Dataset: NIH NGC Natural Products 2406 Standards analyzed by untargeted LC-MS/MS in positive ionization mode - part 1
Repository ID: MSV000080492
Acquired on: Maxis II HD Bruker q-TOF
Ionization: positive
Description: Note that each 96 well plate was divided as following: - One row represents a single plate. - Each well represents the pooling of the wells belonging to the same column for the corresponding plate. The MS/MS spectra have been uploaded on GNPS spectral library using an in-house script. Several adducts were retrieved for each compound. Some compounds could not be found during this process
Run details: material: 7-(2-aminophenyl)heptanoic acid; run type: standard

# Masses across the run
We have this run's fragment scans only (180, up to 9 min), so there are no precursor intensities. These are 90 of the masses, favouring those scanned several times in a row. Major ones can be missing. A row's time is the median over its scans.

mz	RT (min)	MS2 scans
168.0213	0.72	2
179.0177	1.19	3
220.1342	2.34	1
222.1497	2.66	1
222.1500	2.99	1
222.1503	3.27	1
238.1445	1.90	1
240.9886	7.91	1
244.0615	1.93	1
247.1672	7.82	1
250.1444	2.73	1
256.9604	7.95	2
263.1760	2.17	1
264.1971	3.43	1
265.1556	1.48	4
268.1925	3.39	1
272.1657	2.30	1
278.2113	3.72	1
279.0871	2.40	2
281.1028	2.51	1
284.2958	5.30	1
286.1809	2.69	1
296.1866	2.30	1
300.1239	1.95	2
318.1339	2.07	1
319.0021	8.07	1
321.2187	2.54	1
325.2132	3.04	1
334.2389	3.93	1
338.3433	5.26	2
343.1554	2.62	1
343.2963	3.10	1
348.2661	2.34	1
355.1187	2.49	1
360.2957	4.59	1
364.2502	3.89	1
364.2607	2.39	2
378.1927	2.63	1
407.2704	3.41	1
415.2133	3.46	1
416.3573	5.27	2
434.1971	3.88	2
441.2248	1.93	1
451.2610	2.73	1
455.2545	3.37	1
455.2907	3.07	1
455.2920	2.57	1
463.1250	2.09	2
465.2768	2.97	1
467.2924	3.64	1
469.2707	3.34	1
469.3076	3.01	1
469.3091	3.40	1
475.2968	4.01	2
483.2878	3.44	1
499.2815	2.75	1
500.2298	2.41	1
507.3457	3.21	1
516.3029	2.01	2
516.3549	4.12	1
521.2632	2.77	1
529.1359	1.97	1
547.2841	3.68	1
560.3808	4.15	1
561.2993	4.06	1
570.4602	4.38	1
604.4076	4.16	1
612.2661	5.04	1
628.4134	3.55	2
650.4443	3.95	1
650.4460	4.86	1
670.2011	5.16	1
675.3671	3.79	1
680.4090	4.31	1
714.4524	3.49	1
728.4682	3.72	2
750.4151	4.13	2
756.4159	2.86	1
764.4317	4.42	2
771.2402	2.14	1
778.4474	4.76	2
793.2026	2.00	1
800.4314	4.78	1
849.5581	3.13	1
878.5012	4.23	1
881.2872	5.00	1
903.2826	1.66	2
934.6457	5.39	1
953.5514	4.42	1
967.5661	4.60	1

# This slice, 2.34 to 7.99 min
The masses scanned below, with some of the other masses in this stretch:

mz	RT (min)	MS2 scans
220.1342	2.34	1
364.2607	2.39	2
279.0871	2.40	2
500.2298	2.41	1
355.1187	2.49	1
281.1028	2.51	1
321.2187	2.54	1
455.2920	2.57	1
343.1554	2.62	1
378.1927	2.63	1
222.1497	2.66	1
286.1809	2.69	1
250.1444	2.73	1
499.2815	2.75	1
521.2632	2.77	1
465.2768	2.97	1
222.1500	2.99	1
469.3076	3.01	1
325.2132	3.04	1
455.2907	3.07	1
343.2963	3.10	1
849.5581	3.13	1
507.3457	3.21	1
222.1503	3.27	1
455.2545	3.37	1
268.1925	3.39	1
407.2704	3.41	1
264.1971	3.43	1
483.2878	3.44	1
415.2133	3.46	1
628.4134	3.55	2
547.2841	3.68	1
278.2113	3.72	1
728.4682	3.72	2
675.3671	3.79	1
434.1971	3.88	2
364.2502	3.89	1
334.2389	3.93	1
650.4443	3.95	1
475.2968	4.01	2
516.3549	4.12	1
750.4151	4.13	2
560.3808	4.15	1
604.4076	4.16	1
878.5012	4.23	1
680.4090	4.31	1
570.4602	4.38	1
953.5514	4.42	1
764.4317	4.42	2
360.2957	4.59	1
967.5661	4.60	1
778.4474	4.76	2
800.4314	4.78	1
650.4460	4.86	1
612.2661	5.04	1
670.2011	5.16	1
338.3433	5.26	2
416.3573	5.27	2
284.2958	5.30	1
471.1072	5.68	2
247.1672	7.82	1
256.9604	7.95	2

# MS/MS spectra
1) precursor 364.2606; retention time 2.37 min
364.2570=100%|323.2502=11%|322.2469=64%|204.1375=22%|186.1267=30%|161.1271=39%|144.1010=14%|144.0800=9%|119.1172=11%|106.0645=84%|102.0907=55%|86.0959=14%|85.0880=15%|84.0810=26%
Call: Losses from the precursor: C2H2O to 322.2469. Assigned product ions: 322.2469 C18H32N3O2+, 106.0645 C7H8N+. Tentative composition C20H34N3O3+. Confidence 0.59.

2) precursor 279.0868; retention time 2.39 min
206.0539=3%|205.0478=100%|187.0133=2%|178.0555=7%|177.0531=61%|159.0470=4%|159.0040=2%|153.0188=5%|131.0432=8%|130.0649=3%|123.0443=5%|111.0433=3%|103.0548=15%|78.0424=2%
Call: Losses from the precursor: C6H8O6 to 103.0548. Ion C14H15O6+, likely [M+H]+ of C14H14O6; structure open. Confidence 0.71.

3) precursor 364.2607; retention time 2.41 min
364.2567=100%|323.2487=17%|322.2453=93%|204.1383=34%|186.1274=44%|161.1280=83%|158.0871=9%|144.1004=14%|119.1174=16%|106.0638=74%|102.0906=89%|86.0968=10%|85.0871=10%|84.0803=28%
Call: Tentative composition C20H34N3O3+. Confidence 0.59.

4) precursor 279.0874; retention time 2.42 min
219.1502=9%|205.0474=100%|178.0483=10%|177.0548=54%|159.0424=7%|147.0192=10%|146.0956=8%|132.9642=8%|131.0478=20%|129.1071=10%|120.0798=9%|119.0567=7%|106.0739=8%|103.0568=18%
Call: Losses from the precursor: C6H8O6 to 103.0568. Fragments: 205.0474 C11H9O4+, 177.0548 C10H9O3+, 159.0424 C10H7O2+, 131.0478 C9H7O+. Tentative composition C14H15O6+. Confidence 0.77.

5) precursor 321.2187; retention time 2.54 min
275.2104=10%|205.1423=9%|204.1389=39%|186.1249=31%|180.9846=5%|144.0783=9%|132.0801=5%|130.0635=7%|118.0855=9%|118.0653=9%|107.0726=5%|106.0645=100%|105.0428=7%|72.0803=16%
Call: Assigned ions: 275.2104 C17H27N2O+, 204.1389 C13H18NO+, 106.0645 C7H8N+, 72.0803 C4H10N+. Ion C18H29N2O3+, likely [M+H]+ of C18H28N2O3; structure open. Confidence 0.99.

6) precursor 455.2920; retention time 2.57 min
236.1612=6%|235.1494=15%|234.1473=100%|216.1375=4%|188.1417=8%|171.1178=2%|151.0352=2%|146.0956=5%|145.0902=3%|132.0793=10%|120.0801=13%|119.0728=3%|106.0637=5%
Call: Assigned ions: 234.1473 C14H20NO2+, 188.1417 C13H18N+, 132.0793 C9H10N+, 120.0801 C8H10N+. Tentative composition C27H39N2O4+. Confidence 0.53.

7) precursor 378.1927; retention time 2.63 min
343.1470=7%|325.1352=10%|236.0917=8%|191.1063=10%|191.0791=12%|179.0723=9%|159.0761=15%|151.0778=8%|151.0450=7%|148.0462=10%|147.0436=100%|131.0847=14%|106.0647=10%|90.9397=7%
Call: Assigned product ions: 236.0917 C12H14NO4+, 191.1063 C12H15O2+, 147.0436 C9H7O2+, 131.0847 C10H11+, 106.0647 C7H8N+. Ion formula C20H28NO6+; adduct and structure open. Confidence 0.98. Class: Lignan glycosides.

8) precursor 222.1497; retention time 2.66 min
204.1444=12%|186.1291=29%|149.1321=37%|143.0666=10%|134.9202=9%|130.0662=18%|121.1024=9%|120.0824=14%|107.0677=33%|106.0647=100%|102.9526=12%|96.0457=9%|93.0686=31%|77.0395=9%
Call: Losses from the precursor: 2 H2O to 186.1291. Fragments: 149.1321 C11H17+, 106.0647 C7H8N+, 93.0686 C7H9+. Tentative composition C13H20NO2+. Confidence 0.79.

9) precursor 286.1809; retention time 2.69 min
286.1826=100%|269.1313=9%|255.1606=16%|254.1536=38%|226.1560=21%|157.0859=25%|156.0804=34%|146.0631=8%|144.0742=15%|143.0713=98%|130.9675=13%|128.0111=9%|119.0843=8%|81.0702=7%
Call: Losses from the precursor: CH4O to 254.1536. Assigned product ions: 254.1536 C17H20NO+, 156.0804 C11H10N+, 119.0843 C9H11+. Tentative composition C18H24NO2+. Confidence 0.61.
Possible structures (probability):
1-(1-methoxycyclohexyl)-2-quinolin-4-ylethanol, COC1(C(O)Cc2ccnc3ccccc23)CCCCC1 as [M+H]+, p=0.13
Spirotetramat BYI08330-monohydroxy, COC1CCC2(CC1)NC(=O)C(c1cc(C)ccc1C)C2O as [M+H-H2O]+, p=0.04
something else, p=0.83

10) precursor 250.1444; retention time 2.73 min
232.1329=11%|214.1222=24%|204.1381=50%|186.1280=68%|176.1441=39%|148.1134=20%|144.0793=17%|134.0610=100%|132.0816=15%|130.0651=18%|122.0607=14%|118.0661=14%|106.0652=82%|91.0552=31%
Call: Fragment formulas: 134.0610 C8H8NO+, 106.0652 C7H8N+. Ion formula C14H20NO3+; adduct and structure open. Confidence 1.00.

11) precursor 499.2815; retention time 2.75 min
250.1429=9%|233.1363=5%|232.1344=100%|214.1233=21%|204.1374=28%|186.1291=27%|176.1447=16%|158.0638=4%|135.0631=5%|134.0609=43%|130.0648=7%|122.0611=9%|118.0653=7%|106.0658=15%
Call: Fragments: 232.1344 C14H18NO2+, 134.0609 C8H8NO+. Tentative composition C28H39N2O6+. Confidence 0.77.

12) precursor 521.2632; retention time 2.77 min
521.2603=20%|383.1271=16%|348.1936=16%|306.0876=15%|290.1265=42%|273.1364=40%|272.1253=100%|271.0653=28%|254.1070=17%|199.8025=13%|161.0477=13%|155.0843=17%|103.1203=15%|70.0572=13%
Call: Tentative composition C28H38N2NaO6+. This ion alone may not settle the call. Confidence 0.75.

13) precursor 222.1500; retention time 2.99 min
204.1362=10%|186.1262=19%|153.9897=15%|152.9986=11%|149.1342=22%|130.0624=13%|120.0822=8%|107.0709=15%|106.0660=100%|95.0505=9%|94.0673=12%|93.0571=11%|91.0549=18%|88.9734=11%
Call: Peaks explained: 186.1262 C13H16N+, 149.1342 C11H17+, 106.0660 C7H8N+. Ion formula C13H20NO2+; adduct and structure open. Confidence 0.96.

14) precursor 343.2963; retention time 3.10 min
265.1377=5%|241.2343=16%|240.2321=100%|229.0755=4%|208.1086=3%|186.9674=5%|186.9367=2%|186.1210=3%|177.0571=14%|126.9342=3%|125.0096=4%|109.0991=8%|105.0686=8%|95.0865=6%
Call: Assigned product ions: 240.2321 C15H30NO+, 105.0686 C8H9+. Ion formula C19H39N2O3+; adduct and structure open. Confidence 0.97. Class: Carboxylic acids and derivatives.

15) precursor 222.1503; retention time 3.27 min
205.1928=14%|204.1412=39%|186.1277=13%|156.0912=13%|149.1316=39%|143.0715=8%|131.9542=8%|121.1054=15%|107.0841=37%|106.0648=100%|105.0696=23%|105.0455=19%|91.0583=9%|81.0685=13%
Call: Losses from the precursor: H2O to 204.1412, 2 H2O to 186.1277. Fragments: 149.1316 C11H17+, 107.0841 C8H11+, 106.0648 C7H8N+, 105.0696 C8H9+. Tentative composition C13H20NO2+. Confidence 0.82.

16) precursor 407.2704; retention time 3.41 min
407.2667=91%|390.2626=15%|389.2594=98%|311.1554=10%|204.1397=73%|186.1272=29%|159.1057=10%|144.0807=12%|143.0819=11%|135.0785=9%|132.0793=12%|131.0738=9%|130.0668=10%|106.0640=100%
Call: Losses from the precursor: H2O to 389.2594. Fragments: 389.2594 C26H33N2O+, 106.0640 C7H8N+. Tentative composition C26H35N2O2+. Confidence 0.53.

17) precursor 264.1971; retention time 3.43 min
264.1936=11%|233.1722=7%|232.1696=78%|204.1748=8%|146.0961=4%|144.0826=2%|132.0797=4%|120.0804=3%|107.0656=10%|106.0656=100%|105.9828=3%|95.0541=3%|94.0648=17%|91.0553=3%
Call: Losses from the precursor: CH4O to 232.1696. Peaks explained: 232.1696 C15H22NO+, 204.1748 C14H22N+, 132.0797 C9H10N+, 106.0656 C7H8N+, 94.0648 C6H8N+. Ion C16H26NO2+, likely [M+H]+ of C16H25NO2; structure open. Confidence 0.80.
Possible structures for C16H25NO2 [M+H]+ (probability):
2-ethyl-N-[3-(methoxymethyl)phenyl]hexanamide, CCCCC(CC)C(=O)Nc1cccc(COC)c1, p=0.14
methyl 10-pyridin-2-yldecanoate, COC(=O)CCCCCCCCCc1ccccn1, p=0.06
something else, p=0.80

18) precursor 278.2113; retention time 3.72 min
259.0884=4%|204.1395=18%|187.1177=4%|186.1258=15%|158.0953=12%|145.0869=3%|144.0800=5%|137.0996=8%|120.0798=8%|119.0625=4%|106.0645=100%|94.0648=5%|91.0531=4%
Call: Ion C17H28NO2+, likely [M+H]+ of C17H27NO2; structure open. Confidence 0.91.
Possible structures for C17H27NO2 [M+H]+ (probability):
11-(4-aminophenyl)undecanoic acid, Nc1ccc(CCCCCCCCCCC(=O)O)cc1, p=0.24
something else, p=0.76

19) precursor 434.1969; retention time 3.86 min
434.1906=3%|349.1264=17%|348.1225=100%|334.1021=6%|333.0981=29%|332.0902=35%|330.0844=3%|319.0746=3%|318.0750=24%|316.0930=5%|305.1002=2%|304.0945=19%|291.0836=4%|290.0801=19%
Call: Peaks explained: 348.1225 C21H18NO4+, 332.0902 C20H14NO4+, 318.0750 C19H12NO4+, 290.0801 C18H12NO3+. Ion C26H28NO5+, likely [M+H]+ of C26H27NO5; structure open. Confidence 0.97. Class: Benzophenanthridine alkaloids.
Possible structures for C26H27NO5 [M+H]+ (probability):
CCCC(=O)CC1c2c(ccc(OC)c2OC)-c2ccc3cc4c(cc3c2N1C)OCO4 (in silico), p=0.10
COc1ccc2c(c1OC)C(OC1CCCC1)N(C)c1c-2ccc2cc3c(cc12)OCO3, p=0.09
COc1ccc2c(c1OC)C(CC(=O)C(C)C)N(C)c1c-2ccc2cc3c(cc12)OCO3 (in silico), p=0.07
something else, p=0.74

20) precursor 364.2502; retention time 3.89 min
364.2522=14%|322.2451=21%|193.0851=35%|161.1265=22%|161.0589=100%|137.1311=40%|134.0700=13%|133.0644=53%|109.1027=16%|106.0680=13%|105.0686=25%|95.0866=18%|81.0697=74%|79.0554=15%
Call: Fragments: 161.0589 C10H9O2+, 137.1311 C10H17+, 133.0644 C9H9O+, 81.0697 C6H9+. Ion C21H34NO4+, likely [M+NH4]+ of C21H30O4; structure open. Confidence 0.73.
Possible structures for C21H30O4 [M+NH4]+ (probability):
COc1cc(C=CCO)cc(OC)c1OCC=C(C)CCC=C(C)C, p=0.23
something else, p=0.77

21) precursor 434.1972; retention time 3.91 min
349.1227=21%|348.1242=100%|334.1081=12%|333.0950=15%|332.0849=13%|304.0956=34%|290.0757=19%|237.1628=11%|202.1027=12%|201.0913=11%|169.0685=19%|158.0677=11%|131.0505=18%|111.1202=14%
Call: Ion C26H28NO5+, likely [M+H]+ of C26H27NO5; structure open. Confidence 0.91. Class: Benzophenanthridine alkaloids. This scan alone may not settle the call.
Possible structures for C26H27NO5 [M+H]+ (probability):
CCCC(=O)CC1c2c(ccc(OC)c2OC)-c2ccc3cc4c(cc3c2N1C)OCO4 (in silico), p=0.09
COc1ccc2c(c1OC)C(OC1CCCC1)N(C)c1c-2ccc2cc3c(cc12)OCO3, p=0.08
COc1ccc2c(c1OC)C(CC(=O)C(C)C)N(C)c1c-2ccc2cc3c(cc12)OCO3 (in silico), p=0.06
something else, p=0.77

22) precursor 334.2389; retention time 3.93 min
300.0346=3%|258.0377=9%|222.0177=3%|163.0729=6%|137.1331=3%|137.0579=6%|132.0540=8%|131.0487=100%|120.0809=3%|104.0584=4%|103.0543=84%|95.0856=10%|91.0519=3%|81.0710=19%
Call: Assigned product ions: 137.0579 C8H9O2+, 131.0487 C9H7O+, 103.0543 C8H7+, 95.0856 C7H11+, 81.0710 C6H9+. Ion formula C20H32NO3+; adduct and structure open. Confidence 0.94.

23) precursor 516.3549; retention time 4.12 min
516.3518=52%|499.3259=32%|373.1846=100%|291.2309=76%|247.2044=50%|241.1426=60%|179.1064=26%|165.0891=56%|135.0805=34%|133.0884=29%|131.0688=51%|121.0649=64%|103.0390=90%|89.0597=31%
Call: Assigned ions: 373.1846 C18H29O8+, 291.2309 C19H31O2+, 121.0649 C8H9O+, 103.0390 C4H7O3+. Ion formula C27H50NO8+; adduct and structure open. Confidence 0.98.

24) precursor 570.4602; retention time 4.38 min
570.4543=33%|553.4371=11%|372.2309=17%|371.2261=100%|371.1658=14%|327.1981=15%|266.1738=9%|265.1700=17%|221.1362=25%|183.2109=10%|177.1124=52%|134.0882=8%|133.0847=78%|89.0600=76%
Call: Ion C29H64NO9+, likely [M+NH4]+ of C29H60O9; structure open. Confidence 0.92. Class: Organooxygen compounds.
Possible structures for C29H60O9 [M+NH4]+ (probability):
CCCCCCCCCCCCCOCCOCCOCCOCCOCCOCCOCCOCCO, p=0.10
CC(C)CCCCCCCCCCOCCOCCOCCOCCOCCOCCOCCOCCO, p=0.03
something else, p=0.87

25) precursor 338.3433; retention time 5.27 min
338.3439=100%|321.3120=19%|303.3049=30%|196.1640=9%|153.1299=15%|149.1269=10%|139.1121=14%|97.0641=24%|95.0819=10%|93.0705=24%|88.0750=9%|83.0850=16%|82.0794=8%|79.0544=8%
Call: Losses from the precursor: H2O + NH3 to 303.3049. Fragments: 303.3049 C22H39+, 97.0641 C6H9O+. Tentative composition C22H44NO+. Confidence 0.55.

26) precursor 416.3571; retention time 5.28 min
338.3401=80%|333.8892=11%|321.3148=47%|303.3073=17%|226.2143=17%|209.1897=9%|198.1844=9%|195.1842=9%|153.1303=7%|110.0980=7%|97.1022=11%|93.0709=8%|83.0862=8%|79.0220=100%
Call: Tentative composition C27H46NO2+. This scan alone may not settle the call.

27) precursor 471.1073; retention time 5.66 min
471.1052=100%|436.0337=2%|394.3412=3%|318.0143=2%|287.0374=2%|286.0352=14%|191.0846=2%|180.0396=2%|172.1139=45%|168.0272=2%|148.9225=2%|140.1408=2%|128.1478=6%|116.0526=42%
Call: Reads as aluminium adduct ion (AlC17H25O12Na+). Confidence 0.61.

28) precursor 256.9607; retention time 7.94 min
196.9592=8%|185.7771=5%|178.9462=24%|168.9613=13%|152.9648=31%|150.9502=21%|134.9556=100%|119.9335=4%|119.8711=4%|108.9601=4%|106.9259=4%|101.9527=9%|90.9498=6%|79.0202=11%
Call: Reads as inorganic or metal-containing ion. Confidence 0.80.

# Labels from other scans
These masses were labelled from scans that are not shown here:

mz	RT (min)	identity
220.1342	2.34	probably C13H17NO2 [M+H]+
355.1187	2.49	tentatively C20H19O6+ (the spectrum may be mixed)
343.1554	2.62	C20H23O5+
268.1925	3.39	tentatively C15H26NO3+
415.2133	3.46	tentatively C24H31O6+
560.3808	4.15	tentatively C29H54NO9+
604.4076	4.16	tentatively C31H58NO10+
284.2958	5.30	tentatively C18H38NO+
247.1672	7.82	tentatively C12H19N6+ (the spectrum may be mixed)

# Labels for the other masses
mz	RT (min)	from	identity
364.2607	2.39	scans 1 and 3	tentatively C20H34N3O3+
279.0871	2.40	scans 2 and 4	probably C14H14O6 [M+H]+
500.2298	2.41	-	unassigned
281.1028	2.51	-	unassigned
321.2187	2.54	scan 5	probably C18H28N2O3 [M+H]+
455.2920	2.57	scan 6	tentatively C27H39N2O4+
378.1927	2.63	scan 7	C20H28NO6+
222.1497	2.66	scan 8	tentatively C13H20NO2+
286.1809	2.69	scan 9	tentatively C18H24NO2+
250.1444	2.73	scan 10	C14H20NO3+
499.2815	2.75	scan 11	tentatively C28H39N2O6+
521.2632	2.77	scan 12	tentatively C28H38N2NaO6+
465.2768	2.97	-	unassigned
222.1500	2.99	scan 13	C13H20NO2+
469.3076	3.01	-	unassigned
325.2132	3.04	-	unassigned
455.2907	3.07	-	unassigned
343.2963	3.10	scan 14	C19H39N2O3+
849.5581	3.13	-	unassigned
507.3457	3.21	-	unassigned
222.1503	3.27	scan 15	tentatively C13H20NO2+
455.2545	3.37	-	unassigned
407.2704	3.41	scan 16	tentatively C26H35N2O2+
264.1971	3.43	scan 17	probably C16H25NO2 [M+H]+
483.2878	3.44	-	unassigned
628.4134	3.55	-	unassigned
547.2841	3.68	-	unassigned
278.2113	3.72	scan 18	probably C17H27NO2 [M+H]+
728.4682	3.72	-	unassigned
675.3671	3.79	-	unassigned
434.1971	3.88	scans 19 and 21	probably C26H27NO5 [M+H]+
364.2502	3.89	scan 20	probably C21H30O4 [M+NH4]+
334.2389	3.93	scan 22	C20H32NO3+
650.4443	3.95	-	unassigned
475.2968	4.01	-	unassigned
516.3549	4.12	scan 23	C27H50NO8+
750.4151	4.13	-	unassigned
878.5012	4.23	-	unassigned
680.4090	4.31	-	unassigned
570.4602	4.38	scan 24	probably C29H60O9 [M+NH4]+
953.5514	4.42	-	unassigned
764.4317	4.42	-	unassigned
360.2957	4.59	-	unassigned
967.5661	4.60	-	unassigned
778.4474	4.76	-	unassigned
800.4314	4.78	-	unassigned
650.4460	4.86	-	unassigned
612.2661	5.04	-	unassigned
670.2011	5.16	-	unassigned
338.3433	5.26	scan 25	tentatively C22H44NO+
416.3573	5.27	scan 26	tentatively C27H46NO2+
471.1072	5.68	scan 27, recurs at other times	probably an aluminium adduct ion (perhaps background, or a peak's tail)
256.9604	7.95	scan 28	probably an inorganic or metal-containing ion